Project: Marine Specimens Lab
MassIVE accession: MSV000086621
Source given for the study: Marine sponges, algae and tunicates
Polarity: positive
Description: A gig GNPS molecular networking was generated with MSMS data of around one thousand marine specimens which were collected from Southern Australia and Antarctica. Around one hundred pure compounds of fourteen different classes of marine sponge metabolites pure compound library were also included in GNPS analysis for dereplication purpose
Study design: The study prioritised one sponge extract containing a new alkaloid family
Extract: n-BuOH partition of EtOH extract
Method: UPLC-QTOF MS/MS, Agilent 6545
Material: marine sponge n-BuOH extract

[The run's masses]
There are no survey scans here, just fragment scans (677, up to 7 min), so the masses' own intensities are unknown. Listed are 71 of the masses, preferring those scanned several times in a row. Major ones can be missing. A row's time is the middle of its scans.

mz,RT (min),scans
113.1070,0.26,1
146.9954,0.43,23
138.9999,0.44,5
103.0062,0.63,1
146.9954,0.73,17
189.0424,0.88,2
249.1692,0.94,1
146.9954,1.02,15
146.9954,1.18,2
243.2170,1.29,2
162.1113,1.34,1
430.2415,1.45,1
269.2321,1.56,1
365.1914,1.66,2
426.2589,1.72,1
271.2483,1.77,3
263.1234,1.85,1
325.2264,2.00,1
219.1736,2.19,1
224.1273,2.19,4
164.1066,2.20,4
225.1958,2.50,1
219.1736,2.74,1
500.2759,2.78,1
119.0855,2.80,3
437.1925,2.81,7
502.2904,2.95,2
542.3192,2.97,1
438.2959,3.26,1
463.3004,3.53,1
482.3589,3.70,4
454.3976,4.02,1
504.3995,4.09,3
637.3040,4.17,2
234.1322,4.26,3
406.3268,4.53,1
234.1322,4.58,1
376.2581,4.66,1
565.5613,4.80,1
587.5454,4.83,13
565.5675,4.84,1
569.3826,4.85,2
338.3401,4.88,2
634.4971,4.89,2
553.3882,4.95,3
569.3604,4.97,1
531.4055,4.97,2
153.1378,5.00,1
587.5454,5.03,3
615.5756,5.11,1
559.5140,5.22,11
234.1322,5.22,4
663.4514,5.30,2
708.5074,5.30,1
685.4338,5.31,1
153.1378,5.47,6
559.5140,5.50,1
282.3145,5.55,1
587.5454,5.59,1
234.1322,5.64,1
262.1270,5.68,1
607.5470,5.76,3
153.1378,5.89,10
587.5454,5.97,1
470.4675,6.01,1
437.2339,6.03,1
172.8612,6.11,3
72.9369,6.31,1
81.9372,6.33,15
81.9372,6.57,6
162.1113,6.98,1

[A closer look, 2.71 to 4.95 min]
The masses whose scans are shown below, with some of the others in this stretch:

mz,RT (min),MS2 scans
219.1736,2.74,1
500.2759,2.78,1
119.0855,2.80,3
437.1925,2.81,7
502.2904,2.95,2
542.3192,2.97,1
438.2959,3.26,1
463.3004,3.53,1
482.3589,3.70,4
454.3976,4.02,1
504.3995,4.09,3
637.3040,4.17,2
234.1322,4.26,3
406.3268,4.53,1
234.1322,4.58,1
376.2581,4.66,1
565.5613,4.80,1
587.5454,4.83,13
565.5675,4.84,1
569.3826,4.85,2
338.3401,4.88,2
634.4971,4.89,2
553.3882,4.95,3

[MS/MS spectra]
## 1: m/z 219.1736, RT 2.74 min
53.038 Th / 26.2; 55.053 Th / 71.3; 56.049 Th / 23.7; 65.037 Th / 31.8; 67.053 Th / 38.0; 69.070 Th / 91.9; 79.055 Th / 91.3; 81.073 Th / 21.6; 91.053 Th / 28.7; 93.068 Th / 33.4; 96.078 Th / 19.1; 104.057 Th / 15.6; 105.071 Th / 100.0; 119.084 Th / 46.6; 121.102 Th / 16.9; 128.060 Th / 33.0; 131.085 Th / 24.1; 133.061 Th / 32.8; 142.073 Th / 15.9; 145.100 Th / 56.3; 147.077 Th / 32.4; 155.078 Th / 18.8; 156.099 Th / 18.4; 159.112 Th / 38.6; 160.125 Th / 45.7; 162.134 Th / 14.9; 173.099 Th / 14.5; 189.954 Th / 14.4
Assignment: The ion is C15H23O+.
Annotated peaks:
- 53.038 C4H5+ loss of C11H18O
- 65.037 C5H5+ loss of C10H18O
- 67.053 C5H7+ loss of C10H16O
- 69.070 C5H9+ loss of C10H14O
- 79.055 C6H7+ loss of C9H16O
- 91.053 C7H7+ loss of C8H16O
- 105.071 C8H9+ loss of C7H14O
- 119.084 C9H11+ loss of C6H12O
- 121.102 C9H13+ loss of C6H10O
- 131.085 C10H11+ loss of C5H12O
- 145.100 C11H13+ loss of C4H10O

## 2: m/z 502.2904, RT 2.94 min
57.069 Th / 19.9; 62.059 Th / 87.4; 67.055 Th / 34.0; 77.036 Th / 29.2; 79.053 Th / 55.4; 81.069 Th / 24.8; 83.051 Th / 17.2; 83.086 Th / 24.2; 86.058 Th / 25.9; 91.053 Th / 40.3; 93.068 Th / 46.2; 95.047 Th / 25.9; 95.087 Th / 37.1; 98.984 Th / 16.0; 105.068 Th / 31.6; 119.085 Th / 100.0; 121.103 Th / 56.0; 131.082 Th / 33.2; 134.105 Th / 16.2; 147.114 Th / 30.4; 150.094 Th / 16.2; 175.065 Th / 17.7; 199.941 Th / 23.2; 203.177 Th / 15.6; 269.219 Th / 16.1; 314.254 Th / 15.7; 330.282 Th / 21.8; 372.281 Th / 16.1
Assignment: Fragments with one fitting formula: 121.103 C9H13+, 95.087 C7H11+, 83.086 C6H11+, 67.055 C5H7+, 62.059 C2H8NO+, 57.069 C4H9+. Ranked ion formulas (unconfirmed): C23H46NNaO7P+, score 0.23. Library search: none.

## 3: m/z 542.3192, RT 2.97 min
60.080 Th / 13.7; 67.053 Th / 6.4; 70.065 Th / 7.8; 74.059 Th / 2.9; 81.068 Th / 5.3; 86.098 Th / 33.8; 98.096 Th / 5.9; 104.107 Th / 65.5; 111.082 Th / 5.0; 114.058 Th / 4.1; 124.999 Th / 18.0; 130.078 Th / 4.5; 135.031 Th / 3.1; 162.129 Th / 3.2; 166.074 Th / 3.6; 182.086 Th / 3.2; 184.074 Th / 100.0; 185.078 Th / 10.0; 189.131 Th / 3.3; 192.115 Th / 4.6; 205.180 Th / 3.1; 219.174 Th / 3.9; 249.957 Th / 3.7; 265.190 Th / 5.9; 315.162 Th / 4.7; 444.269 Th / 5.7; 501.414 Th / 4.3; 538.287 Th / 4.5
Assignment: Level 3: LPC 20:5 | C28H48NO7P | [M+H]+.
Annotated peaks:
- 60.080 C3H10N+
- 67.053 C5H7+
- 70.065 C4H8N+
- 86.098 C5H12N+
- 98.096 C6H12N+
- 104.107 C5H14NO+
- 124.999 C2H6O4P+
- 265.190 C13H30O3P+
- 444.269 C26H39NO3P+

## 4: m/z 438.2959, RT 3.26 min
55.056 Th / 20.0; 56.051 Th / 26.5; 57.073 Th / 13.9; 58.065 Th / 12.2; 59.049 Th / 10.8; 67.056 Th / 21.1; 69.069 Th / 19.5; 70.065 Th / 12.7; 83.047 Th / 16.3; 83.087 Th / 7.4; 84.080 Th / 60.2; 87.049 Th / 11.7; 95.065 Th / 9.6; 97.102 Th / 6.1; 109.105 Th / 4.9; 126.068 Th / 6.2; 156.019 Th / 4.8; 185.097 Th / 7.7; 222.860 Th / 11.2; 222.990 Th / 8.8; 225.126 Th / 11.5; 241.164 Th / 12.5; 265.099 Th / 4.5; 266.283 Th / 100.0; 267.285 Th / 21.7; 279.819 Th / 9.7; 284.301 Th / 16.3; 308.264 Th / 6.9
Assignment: Ion C21H45NO6P+, likely [M+H]+ of C21H44NO6P; structure open.
Annotated peaks:
- 58.065 C3H8N+
- 59.049 C3H7O+
- 69.069 C5H9+
- 70.065 C4H8N+
- 84.080 C5H10N+
- 97.102 C7H13+
- 185.097 C13H13O+
- 266.283 C18H36N+ loss of C3H9O6P

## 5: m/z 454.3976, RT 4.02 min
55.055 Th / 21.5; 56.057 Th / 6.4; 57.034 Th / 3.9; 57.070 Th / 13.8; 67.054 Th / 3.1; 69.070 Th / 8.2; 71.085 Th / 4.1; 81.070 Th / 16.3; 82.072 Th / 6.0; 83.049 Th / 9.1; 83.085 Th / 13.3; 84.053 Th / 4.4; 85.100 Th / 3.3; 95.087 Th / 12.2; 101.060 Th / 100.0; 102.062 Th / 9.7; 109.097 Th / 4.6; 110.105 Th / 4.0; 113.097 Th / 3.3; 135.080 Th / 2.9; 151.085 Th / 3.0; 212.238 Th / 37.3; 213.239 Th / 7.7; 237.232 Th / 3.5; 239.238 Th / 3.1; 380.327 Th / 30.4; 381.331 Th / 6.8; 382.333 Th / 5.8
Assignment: Fragments with one fitting formula: 83.085 C6H11+, 81.070 C6H9+, 69.070 C5H9+, 57.070 C4H9+, 55.055 C4H7+. Ranked ion formulas (unconfirmed): C26H52N3O3+, score 0.29. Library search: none.

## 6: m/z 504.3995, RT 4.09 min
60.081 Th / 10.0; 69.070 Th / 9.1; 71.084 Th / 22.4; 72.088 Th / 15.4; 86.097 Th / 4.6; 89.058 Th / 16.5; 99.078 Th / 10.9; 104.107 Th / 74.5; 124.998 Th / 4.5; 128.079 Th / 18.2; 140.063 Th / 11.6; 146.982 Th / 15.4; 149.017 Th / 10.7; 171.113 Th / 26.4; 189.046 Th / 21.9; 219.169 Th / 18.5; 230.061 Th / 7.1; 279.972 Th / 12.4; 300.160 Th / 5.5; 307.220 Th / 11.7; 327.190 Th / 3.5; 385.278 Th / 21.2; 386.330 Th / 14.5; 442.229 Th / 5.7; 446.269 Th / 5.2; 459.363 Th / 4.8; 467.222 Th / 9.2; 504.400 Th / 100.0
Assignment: Fragments with one fitting formula: 104.107 C5H14NO+, 86.097 C5H12N+, 71.084 C5H11+, 69.070 C5H9+, 60.081 C3H10N+. Ranked ion formulas (unconfirmed): C26H54N3O6+, score 0.11. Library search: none.

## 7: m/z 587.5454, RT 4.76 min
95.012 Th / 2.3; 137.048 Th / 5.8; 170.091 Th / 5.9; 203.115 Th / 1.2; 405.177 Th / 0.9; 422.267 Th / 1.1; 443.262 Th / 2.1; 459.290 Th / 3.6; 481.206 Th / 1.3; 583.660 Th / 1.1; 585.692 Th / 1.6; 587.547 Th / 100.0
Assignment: The ion is C36H72N2NaO2+. Another ion of the same compound would help confirm this.

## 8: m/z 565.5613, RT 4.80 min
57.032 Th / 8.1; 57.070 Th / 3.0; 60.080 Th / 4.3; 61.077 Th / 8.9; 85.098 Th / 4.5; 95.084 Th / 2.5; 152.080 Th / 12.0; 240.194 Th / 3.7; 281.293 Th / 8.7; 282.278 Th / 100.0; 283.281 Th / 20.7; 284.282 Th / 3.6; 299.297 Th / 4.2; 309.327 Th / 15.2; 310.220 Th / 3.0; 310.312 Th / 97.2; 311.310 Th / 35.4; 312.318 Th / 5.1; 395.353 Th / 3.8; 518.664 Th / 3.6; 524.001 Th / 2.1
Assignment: [M+H]+ of C36H72N2O2; a weak lead is N-[2-(hexadecanoylamino)ethyl]octadecanamide, CCCCCCCCCCCCCCCCCC(=O)NCCNC(=O)CCCCCCCCCCCCCCC or something close to it.
Annotated peaks:
- 57.032 C3H5O+
- 60.080 C3H10N+
- 61.077 C2H9N2+
- 281.293 C18H37N2+
- 282.278 C18H36NO+
- 309.327 C20H41N2+
- 310.312 C20H40NO+

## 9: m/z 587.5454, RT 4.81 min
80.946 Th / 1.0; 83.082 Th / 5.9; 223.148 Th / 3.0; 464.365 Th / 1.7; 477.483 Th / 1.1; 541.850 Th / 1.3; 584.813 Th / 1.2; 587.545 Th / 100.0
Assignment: Elutes with scan 8, and the two masses fit one molecule, C36H72N2O2, as [M+H]+ there and [M+Na]+ here. That would make the ion C36H72N2NaO2+.

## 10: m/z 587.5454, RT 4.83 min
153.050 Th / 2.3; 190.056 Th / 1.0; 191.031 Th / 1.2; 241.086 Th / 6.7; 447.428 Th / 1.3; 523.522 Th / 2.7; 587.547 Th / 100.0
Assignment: Elutes with scan 8, and together they fit one molecule, C36H72N2O2, as [M+H]+ there and [M+Na]+ here. That would make the ion C36H72N2NaO2+.

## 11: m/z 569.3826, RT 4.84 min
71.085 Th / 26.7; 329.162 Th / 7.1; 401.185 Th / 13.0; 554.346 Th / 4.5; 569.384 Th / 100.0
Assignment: Ion C30H58NaO6S+, likely [M+Na]+ of C30H58O6S; structure open. Another ion of the same compound would help confirm this.
Annotated peaks:
- 71.085 C5H11+
- 569.384 C30H58NaO6S+ precursor

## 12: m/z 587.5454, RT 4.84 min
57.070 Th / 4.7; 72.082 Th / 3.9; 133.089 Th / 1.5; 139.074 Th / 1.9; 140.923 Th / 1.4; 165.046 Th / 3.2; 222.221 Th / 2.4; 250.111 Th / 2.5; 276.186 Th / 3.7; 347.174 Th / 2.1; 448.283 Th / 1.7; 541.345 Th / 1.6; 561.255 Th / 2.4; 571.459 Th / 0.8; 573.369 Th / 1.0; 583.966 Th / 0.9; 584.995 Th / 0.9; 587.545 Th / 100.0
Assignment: Comes out with scan 8, and together they fit one molecule, C36H72N2O2, as [M+H]+ there and [M+Na]+ here. That would make the ion C36H72N2NaO2+.

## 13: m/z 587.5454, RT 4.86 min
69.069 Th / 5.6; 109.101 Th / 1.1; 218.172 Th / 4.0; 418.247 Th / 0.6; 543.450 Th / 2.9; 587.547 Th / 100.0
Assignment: Appears at about the same time as scan 8, and the two masses fit one molecule, C36H72N2O2, as [M+H]+ there and [M+Na]+ here. That would make the ion C36H72N2NaO2+.

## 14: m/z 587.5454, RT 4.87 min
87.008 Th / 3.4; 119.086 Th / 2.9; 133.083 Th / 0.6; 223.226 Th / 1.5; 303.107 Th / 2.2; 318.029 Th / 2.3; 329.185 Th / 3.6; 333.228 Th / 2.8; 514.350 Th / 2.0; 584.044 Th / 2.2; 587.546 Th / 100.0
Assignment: Comes out with scan 8, and the two masses fit one molecule, C36H72N2O2, as [M+H]+ there and [M+Na]+ here. That would make the ion C36H72N2NaO2+.

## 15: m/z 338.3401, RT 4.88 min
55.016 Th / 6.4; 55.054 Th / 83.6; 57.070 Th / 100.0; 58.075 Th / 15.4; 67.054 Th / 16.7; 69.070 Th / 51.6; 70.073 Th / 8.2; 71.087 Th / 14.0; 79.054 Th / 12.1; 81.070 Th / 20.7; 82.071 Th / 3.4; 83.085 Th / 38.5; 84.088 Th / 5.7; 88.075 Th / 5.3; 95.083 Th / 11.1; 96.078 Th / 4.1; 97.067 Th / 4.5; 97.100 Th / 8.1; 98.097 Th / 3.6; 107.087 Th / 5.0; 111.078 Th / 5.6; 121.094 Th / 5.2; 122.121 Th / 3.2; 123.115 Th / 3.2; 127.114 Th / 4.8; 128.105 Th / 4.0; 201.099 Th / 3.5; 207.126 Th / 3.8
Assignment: The ion is C22H44NO+.
Annotated peaks:
- 55.054 C4H7+
- 57.070 C4H9+
- 67.054 C5H7+
- 69.070 C5H9+
- 71.087 C5H11+
- 79.054 C6H7+
- 81.070 C6H9+
- 83.085 C6H11+
- 88.075 C4H10NO+
- 97.100 C7H13+

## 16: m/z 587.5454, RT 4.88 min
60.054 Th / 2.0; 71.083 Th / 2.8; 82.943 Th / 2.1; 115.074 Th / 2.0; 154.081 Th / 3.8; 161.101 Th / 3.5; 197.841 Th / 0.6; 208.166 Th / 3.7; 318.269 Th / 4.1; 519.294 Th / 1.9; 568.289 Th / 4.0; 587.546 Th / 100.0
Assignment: Comes out with scan 8, and the two masses fit one molecule, C36H72N2O2, as [M+H]+ there and [M+Na]+ here. So this ion is probably C36H72N2NaO2+.

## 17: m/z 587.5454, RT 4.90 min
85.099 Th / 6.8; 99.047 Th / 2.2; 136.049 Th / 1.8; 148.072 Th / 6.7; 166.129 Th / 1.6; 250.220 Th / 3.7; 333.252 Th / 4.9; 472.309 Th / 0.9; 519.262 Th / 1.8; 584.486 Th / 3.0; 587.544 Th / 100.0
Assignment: Elutes with scan 8, and the two masses fit one molecule, C36H72N2O2, as [M+H]+ there and [M+Na]+ here. So this ion is probably C36H72N2NaO2+.

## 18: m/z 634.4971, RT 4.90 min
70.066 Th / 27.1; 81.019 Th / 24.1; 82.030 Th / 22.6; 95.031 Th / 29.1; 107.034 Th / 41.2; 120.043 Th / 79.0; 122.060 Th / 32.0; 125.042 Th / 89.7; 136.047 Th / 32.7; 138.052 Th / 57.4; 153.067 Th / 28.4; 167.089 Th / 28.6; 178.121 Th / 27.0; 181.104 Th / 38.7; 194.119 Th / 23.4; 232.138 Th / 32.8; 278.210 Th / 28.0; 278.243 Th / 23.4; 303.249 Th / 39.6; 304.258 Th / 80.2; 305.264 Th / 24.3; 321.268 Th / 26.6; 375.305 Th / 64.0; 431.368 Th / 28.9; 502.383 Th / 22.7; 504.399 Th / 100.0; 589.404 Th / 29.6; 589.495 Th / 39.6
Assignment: Fragments with one fitting formula: 82.030 C4H4NO+, 70.066 C4H8N+. No confident formula. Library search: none.

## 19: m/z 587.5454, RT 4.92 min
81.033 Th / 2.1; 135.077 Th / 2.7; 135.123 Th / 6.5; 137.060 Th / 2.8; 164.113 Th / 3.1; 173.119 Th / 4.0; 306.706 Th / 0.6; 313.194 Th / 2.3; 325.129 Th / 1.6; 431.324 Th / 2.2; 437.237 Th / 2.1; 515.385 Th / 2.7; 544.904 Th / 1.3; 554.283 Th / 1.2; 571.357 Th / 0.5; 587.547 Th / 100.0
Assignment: Appears at about the same time as scan 8, and the two masses fit one molecule, C36H72N2O2, as [M+H]+ there and [M+Na]+ here. So this ion is probably C36H72N2NaO2+.

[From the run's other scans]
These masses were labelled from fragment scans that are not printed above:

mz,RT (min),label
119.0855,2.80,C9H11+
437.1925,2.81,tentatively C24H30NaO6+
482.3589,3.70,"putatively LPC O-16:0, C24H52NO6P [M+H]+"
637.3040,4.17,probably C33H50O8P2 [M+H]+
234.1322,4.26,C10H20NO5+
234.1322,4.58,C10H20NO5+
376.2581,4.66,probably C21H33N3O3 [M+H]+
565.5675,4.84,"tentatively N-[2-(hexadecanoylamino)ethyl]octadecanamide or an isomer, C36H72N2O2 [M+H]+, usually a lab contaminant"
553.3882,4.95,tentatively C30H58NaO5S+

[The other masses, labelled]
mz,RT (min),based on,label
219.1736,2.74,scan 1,C15H23O+
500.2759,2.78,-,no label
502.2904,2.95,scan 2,no label
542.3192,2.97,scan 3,"LPC 20:5, C28H48NO7P [M+H]+"
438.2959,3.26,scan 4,probably C21H44NO6P [M+H]+
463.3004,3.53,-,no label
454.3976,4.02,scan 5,no label
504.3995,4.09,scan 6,no label
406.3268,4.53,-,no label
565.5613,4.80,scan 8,"tentatively N-[2-(hexadecanoylamino)ethyl]octadecanamide or an isomer, C36H72N2O2 [M+H]+, usually a lab contaminant"
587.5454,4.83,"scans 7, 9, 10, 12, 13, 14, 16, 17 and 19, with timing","probably [M+Na]+ of the molecule that gives 565.5613 (tentatively N-[2-(hexadecanoylamino)ethyl]octadecanamide or an isomer), usually a lab contaminant"
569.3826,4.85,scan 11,probably C30H58O6S [M+Na]+
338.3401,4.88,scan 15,C22H44NO+
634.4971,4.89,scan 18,no label

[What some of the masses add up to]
- At 4.80 min, 2 masses probably come from one molecule, tentatively N-[2-(hexadecanoylamino)ethyl]octadecanamide or an isomer (C36H72N2O2), usually a lab contaminant: 565.5613 [M+H]+ and 587.5454 [M+Na]+.